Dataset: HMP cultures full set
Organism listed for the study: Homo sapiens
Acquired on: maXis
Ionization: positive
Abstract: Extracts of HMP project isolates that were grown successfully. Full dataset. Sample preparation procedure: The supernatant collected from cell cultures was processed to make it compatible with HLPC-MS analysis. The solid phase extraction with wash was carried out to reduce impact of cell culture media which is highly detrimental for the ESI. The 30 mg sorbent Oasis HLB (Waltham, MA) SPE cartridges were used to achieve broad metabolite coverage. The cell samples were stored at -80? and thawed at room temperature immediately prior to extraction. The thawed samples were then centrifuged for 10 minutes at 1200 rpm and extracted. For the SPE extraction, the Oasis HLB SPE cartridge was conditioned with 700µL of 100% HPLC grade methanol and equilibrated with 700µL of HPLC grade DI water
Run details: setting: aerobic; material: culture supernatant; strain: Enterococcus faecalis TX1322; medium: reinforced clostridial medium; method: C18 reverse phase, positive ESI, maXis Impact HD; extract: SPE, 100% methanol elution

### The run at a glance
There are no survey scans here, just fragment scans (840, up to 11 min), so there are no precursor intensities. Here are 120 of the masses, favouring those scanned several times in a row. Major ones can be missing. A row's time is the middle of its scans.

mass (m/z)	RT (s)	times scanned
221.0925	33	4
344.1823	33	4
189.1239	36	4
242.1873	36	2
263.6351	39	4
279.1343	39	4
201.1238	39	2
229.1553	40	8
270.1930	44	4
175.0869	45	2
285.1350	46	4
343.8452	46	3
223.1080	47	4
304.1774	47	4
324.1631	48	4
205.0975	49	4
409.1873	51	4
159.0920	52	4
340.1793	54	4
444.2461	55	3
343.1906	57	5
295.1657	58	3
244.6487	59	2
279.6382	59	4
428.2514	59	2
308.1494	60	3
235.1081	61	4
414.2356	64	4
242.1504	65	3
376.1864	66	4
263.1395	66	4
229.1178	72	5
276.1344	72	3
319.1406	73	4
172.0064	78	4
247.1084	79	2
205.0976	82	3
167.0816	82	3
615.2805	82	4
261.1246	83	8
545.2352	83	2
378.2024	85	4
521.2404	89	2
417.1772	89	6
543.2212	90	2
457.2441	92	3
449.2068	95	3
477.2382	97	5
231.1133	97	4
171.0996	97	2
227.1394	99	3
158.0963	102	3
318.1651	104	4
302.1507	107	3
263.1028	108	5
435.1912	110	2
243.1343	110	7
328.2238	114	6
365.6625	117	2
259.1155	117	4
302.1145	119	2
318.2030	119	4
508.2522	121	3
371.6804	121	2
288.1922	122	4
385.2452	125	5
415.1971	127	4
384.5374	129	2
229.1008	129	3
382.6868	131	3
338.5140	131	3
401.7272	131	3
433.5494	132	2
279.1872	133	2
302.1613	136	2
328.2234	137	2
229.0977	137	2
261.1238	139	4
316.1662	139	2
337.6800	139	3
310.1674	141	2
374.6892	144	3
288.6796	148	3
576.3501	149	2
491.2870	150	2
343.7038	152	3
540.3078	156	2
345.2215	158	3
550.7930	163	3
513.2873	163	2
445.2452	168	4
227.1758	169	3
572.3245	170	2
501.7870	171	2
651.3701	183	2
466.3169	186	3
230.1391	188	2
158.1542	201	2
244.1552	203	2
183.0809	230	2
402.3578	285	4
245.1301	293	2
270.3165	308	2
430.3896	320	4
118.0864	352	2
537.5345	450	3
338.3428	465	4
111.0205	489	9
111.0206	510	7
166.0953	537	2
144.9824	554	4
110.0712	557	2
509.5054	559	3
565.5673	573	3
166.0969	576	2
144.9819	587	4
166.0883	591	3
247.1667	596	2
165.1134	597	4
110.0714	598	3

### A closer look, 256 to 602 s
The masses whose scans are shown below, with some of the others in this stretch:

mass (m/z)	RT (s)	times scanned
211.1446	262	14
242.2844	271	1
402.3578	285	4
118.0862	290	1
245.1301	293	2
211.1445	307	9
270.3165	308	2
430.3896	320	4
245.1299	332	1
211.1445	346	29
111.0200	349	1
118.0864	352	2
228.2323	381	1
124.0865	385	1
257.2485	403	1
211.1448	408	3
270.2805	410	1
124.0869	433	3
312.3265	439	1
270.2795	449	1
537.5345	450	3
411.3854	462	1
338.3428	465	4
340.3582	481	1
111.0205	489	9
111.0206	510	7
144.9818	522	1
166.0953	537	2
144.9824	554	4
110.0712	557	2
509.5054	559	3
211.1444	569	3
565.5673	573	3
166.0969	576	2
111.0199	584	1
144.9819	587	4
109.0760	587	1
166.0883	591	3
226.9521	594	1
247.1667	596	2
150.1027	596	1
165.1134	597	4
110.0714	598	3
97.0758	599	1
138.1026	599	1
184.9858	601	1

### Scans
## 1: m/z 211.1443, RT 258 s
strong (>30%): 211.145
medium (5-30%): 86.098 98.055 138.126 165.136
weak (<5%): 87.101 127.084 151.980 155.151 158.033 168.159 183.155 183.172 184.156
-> Likely formula C11H18N2O2 ([M+H]+, ion C11H19N2O2+).

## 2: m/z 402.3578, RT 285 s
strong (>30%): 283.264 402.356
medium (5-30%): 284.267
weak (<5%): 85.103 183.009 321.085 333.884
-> Ion formula probably C23H48NO4+. This scan alone may not settle the call. Confidence 0.83.
Fragment ions:
- 283.264: C18H35O2+
- 402.356: C23H48NO4+ precursor

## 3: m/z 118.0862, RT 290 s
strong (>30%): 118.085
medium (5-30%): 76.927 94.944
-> Ion formula probably C5H12NO2+. This scan alone may not settle the call.

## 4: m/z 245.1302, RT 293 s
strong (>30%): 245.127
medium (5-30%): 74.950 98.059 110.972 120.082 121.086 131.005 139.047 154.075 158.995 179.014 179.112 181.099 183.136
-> Ion formula C14H17N2O2+; adduct and structure open. This scan alone may not settle the call.

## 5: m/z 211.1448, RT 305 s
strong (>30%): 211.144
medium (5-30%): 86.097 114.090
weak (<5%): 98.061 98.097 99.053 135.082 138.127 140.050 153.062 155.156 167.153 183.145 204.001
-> Tentatively Cyclo(proline-leucine), CC(C)CC1NC(=O)C2CCCN2C1=O or a related isomer (C11H18N2O2, [M+H]+).

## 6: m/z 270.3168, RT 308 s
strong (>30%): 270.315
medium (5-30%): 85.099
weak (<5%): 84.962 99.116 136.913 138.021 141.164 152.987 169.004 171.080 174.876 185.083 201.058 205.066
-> Ion formula C18H40N+; adduct and structure open.

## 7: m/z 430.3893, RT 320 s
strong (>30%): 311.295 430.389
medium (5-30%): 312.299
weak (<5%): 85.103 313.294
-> Tentatively bis(2-hydroxyethyl)-methyl-(2-octadecanoyloxyethyl)azanium, CCCCCCCCCCCCCCCCCC(=O)OCC[N+](C)(CCO)CCO or a related isomer (C25H52NO4, [M]+). Confidence 0.62.
Fragment ions:
- 311.295: C20H39O2+
- 430.389: C25H52NO4+ precursor

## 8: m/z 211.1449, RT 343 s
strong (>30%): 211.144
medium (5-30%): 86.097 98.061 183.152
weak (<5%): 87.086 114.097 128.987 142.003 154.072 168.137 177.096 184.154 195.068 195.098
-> Likely formula C11H18N2O2 ([M+H]+, ion C11H19N2O2+). Confidence 0.86. Class: Carboxylic acids and derivatives.
Candidates for C11H18N2O2 [M+H]+, with the chance of each:
- Cyclo(proline-leucine), CC(C)CC1NC(=O)C2CCCN2C1=O (0.15)
- CCCCC1NC(=O)C2CCCN2C1=O (0.04)
- none of these (0.81)
Fragment ions:
- 86.097: C5H12N+
- 98.061: C5H8NO+
- 168.137: C10H18NO+
- 211.144: C11H19N2O2+ precursor

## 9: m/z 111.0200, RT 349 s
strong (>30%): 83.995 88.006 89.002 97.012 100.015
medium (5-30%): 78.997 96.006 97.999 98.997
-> Ion formula probably C2H8O3P+. This scan alone may not settle the call. Some main peaks are unassigned, so the spectrum may be mixed.

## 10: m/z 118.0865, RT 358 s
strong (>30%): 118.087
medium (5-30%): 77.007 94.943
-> Ion formula probably C5H12NO2+. This scan alone may not settle the call.

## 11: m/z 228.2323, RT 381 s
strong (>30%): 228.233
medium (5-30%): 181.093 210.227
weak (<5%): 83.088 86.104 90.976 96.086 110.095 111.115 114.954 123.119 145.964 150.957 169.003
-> Ion formula probably C14H30NO+. This scan alone may not settle the call.

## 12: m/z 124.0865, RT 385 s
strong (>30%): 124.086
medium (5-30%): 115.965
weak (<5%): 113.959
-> Ion formula probably C6H10N3+. This scan alone may not settle the call.

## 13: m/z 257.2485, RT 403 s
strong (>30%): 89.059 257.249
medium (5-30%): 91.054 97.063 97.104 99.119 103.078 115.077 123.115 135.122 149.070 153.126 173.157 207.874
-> Low-mass fragments fit 89.059 C4H9O2+. Often a marker: 89.059 (polyethylene glycol unit); isomers are possible.

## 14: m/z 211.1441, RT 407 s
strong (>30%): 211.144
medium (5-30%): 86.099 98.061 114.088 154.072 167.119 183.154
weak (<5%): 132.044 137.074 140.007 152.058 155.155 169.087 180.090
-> Tentatively Cyclo(proline-leucine), CC(C)CC1NC(=O)C2CCCN2C1=O or a related isomer (C11H18N2O2, [M+H]+).

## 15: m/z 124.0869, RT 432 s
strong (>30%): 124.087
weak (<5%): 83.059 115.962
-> Ion formula probably C6H10N3+. Confidence 0.51.
Fragment ions:
- 83.059: C4H7N2+
- 124.087: C6H10N3+ precursor

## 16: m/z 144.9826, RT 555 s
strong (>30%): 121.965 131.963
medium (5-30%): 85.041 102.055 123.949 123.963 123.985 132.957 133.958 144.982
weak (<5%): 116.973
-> Likely inorganic or metal-containing ion. Confidence 0.80.

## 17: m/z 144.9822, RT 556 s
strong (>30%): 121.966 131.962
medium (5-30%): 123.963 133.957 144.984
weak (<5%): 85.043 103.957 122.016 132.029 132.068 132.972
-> Likely inorganic or metal-containing ion. Confidence 0.80.

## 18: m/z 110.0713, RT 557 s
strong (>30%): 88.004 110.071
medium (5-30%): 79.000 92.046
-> Likely formula C5H7N3 ([M+H]+, ion C5H8N3+).

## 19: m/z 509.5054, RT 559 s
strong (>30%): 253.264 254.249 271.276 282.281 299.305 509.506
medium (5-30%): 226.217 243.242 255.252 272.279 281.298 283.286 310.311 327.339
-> Tentatively N-[2-(tetradecanoylamino)ethyl]hexadecanamide, CCCCCCCCCCCCCCCC(=O)NCCNC(=O)CCCCCCCCCCCCC or a related isomer (C32H64N2O2, [M+H]+). This scan alone may not settle the call. Confidence 0.67.
Fragment ions:
- 226.217: C14H28NO+
- 243.242: C14H31N2O+
- 253.264: C16H33N2+
- 254.249: C16H32NO+
- 299.305: C18H39N2O+
- 310.311: C20H40NO+
- 509.506: C32H65N2O2+ precursor

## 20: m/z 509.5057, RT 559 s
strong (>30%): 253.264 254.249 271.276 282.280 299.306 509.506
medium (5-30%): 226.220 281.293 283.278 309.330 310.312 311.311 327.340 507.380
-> Likely N-[2-(tetradecanoylamino)ethyl]hexadecanamide, CCCCCCCCCCCCCCCC(=O)NCCNC(=O)CCCCCCCCCCCCC or a close isomer (C32H64N2O2, [M+H]+). This scan alone may not settle the call. Confidence 0.72.
Fragment ions:
- 253.264: C16H33N2+
- 281.293: C18H37N2+
- 282.280: C18H36NO+
- 299.306: C18H39N2O+
- 509.506: C32H65N2O2+ precursor

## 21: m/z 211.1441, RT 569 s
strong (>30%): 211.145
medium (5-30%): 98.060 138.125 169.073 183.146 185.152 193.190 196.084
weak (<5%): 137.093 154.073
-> Ion formula C11H19N2O2+; adduct and structure open.

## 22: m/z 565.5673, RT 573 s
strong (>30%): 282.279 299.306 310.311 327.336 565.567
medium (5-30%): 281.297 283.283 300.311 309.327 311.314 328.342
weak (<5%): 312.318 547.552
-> Likely N-[2-(hexadecanoylamino)ethyl]octadecanamide, CCCCCCCCCCCCCCCCCC(=O)NCCNC(=O)CCCCCCCCCCCCCCC or a close isomer (C36H72N2O2, [M+H]+). Confidence 0.73. Class: Fatty Acyls.
Fragment ions:
- 282.279: C18H36NO+
- 299.306: C18H39N2O+
- 309.327: C20H41N2+
- 310.311: C20H40NO+
- 327.336: C20H43N2O+
- 565.567: C36H73N2O2+ precursor

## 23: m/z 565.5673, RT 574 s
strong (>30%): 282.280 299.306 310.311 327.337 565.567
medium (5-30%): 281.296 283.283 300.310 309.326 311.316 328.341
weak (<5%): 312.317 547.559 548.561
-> Likely N-[2-(hexadecanoylamino)ethyl]octadecanamide, CCCCCCCCCCCCCCCCCC(=O)NCCNC(=O)CCCCCCCCCCCCCCC or a close isomer (C36H72N2O2, [M+H]+). Confidence 0.73. Class: Fatty Acyls.
Fragment ions:
- 281.296: C18H37N2+
- 282.280: C18H36NO+
- 299.306: C18H39N2O+
- 309.326: C20H41N2+
- 310.311: C20H40NO+
- 327.337: C20H43N2O+
- 565.567: C36H73N2O2+ precursor

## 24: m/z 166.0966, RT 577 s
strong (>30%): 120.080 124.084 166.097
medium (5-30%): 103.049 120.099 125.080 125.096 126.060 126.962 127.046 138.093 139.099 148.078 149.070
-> Ion formula C8H12N3O+; adduct and structure open. This scan alone may not settle the call.

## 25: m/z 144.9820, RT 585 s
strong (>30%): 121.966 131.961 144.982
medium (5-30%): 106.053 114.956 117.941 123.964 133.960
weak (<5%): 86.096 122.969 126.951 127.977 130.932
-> Likely inorganic or metal-containing ion. Confidence 0.80.

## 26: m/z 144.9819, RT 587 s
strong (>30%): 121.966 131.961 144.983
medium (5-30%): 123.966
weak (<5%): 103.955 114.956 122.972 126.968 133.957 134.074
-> Likely inorganic or metal-containing ion. Confidence 0.80.

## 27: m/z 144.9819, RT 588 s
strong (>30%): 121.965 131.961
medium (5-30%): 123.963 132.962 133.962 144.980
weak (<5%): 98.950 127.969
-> Likely inorganic or metal-containing ion. Confidence 0.80.

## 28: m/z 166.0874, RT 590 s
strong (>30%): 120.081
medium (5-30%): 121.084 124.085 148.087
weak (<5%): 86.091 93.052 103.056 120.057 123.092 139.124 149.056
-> Ion formula probably C9H12NO2+. This scan alone may not settle the call. Confidence 0.85.
Candidates, with the chance of each:
- Cinnamic acid, O=C(O)C=Cc1ccccc1 as [M+NH4]+ (0.27)
- Phenylalanine, NC(Cc1ccccc1)C(=O)O as [M+H]+ (0.09)
- none of these (0.64)

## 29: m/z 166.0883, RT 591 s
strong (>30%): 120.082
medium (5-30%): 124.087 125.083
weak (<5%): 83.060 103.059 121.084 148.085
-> Ion formula probably C6H16NO2S+. This scan alone may not settle the call.

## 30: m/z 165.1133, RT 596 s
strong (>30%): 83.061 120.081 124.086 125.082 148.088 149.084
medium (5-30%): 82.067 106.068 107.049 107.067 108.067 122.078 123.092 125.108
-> Possibly a dimer of the ion at 83.061. Low-mass fragments fit 123.092 C7H11N2+.

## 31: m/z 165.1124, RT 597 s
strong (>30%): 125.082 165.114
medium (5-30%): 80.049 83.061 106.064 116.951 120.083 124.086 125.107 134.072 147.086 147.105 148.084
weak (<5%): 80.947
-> Ion formula probably C8H13N4+. This scan alone may not settle the call.

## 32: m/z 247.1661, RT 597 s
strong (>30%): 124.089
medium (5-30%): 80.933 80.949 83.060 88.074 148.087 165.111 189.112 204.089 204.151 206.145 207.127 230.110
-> Ion formula probably C12H19N6+. This scan alone may not settle the call. Some main peaks are unassigned, so the spectrum may be mixed.

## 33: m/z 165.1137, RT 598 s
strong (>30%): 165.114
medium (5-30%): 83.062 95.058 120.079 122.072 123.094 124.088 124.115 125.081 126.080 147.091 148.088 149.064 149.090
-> Ion formula probably C8H13N4+. This scan alone may not settle the call.

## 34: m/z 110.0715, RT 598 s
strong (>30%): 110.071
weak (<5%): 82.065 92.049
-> Ion formula C5H8N3+; adduct and structure open. This scan alone may not settle the call.

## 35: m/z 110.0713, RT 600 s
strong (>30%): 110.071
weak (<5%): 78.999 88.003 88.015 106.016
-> Likely formula C5H7N3 ([M+H]+, ion C5H8N3+).

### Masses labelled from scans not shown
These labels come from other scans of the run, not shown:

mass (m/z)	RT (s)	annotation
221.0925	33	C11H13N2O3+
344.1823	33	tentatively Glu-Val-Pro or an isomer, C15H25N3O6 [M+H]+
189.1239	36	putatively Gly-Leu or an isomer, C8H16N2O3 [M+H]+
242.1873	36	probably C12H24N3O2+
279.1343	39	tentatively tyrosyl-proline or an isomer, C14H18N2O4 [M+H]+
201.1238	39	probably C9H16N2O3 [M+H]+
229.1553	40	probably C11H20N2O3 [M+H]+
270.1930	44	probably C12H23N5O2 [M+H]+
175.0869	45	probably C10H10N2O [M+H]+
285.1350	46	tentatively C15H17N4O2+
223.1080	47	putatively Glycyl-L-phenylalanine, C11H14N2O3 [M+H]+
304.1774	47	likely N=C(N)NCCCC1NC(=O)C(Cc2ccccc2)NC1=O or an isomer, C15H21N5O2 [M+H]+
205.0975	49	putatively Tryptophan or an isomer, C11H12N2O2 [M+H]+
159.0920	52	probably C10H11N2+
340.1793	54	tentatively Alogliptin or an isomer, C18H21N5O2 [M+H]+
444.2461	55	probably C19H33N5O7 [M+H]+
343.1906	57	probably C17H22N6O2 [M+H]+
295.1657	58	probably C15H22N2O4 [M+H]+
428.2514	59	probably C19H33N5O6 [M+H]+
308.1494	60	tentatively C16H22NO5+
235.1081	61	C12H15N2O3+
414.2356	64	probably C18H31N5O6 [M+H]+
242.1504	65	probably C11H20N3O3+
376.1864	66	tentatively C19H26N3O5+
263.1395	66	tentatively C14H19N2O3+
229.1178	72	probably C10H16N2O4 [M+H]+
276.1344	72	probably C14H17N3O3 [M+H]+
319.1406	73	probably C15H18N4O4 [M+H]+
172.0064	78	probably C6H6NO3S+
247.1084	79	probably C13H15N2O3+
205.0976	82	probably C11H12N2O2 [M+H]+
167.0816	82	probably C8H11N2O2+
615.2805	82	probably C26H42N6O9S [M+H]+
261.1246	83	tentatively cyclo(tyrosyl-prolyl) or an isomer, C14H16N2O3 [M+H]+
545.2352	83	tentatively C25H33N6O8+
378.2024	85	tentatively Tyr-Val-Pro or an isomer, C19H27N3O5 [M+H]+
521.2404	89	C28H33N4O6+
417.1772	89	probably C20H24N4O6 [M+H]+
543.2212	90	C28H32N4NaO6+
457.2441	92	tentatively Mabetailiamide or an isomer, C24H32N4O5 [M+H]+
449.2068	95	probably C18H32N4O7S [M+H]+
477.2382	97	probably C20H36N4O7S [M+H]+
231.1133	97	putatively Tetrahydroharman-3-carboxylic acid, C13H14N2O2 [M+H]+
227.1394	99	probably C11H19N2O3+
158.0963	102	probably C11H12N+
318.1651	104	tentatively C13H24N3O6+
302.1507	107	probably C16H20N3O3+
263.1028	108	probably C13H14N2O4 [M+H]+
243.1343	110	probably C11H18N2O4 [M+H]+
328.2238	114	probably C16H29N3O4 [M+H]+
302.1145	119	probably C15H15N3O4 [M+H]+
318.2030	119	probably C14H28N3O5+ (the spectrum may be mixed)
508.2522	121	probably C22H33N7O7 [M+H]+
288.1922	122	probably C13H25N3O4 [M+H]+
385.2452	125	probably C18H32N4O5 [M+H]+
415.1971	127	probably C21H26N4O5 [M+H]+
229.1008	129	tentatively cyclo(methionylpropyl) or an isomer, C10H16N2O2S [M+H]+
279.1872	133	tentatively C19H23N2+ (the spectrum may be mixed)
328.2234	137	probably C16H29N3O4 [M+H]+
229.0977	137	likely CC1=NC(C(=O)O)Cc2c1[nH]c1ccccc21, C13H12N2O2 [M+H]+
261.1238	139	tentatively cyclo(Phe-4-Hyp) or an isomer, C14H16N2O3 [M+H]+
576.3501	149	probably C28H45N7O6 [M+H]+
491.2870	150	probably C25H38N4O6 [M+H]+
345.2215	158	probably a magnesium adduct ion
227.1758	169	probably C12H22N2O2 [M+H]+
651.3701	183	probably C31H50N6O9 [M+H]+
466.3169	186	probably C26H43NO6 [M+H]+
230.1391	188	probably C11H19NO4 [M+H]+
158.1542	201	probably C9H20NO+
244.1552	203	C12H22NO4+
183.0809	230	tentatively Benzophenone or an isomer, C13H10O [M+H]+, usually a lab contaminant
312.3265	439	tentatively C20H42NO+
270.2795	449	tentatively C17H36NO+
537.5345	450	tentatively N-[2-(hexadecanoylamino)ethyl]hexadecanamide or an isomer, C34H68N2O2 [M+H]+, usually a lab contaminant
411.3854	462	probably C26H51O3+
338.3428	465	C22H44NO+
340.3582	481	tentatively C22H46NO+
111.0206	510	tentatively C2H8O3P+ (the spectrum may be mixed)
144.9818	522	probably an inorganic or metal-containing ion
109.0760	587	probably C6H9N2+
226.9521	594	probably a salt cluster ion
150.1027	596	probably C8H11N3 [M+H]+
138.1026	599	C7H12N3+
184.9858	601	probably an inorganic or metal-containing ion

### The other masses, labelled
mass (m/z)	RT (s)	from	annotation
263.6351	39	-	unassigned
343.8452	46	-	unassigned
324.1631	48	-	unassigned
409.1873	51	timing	probably [2M+H]+ of the molecule that gives 205.0975 (putatively Tryptophan or an isomer)
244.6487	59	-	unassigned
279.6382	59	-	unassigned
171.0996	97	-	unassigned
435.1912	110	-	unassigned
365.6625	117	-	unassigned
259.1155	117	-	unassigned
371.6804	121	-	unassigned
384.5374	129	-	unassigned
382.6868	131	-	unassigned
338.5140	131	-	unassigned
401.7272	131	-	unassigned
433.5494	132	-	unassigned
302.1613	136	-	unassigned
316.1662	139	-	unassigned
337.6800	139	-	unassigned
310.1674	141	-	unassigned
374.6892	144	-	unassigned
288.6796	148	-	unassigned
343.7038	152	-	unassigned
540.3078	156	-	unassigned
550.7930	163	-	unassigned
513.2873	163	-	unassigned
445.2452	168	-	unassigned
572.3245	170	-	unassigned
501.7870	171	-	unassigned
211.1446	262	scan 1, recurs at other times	probably C11H18N2O2 [M+H]+ (perhaps background, or a peak's tail)
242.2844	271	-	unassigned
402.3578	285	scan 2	tentatively C23H48NO4+
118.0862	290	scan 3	tentatively C5H12NO2+
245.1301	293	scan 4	probably C14H17N2O2+
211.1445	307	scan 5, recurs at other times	tentatively Cyclo(proline-leucine) or an isomer, C11H18N2O2 [M+H]+ (perhaps background, or a peak's tail)
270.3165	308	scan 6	probably C18H40N+
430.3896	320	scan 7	tentatively bis(2-hydroxyethyl)-methyl-(2-octadecanoyloxyethyl)azanium or an isomer, C25H52NO4 [M]+, usually a lab contaminant
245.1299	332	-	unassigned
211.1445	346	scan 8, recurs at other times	probably C11H18N2O2 [M+H]+ (perhaps background, or a peak's tail)
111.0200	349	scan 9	tentatively C2H8O3P+ (the spectrum may be mixed)
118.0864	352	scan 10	tentatively C5H12NO2+
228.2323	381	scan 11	tentatively C14H30NO+
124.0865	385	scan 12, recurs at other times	tentatively C6H10N3+ (perhaps background, or a peak's tail)
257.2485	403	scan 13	unassigned
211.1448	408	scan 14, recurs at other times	tentatively Cyclo(proline-leucine) or an isomer, C11H18N2O2 [M+H]+ (perhaps background, or a peak's tail)
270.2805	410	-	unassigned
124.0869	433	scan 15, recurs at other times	tentatively C6H10N3+ (perhaps background, or a peak's tail)
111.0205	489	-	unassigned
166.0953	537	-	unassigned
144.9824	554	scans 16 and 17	probably an inorganic or metal-containing ion
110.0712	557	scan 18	probably C5H7N3 [M+H]+
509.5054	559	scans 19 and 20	likely N-[2-(tetradecanoylamino)ethyl]hexadecanamide or an isomer, C32H64N2O2 [M+H]+, usually a lab contaminant
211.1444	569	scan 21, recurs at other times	probably C11H19N2O2+ (perhaps background, or a peak's tail)
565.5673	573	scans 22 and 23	likely N-[2-(hexadecanoylamino)ethyl]octadecanamide or an isomer, C36H72N2O2 [M+H]+, usually a lab contaminant
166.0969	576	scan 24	probably C8H12N3O+
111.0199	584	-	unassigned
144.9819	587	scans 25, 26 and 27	probably an inorganic or metal-containing ion
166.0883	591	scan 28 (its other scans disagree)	tentatively C9H12NO2+
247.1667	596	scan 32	tentatively C12H19N6+ (the spectrum may be mixed)
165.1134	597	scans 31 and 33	tentatively C8H13N4+
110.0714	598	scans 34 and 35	probably C5H7N3 [M+H]+
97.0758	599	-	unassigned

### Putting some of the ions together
- At 49 s, 2 masses probably come from one molecule, putatively Tryptophan or an isomer (C11H12N2O2): 205.0975 [M+H]+ and 409.1873 [2M+H]+.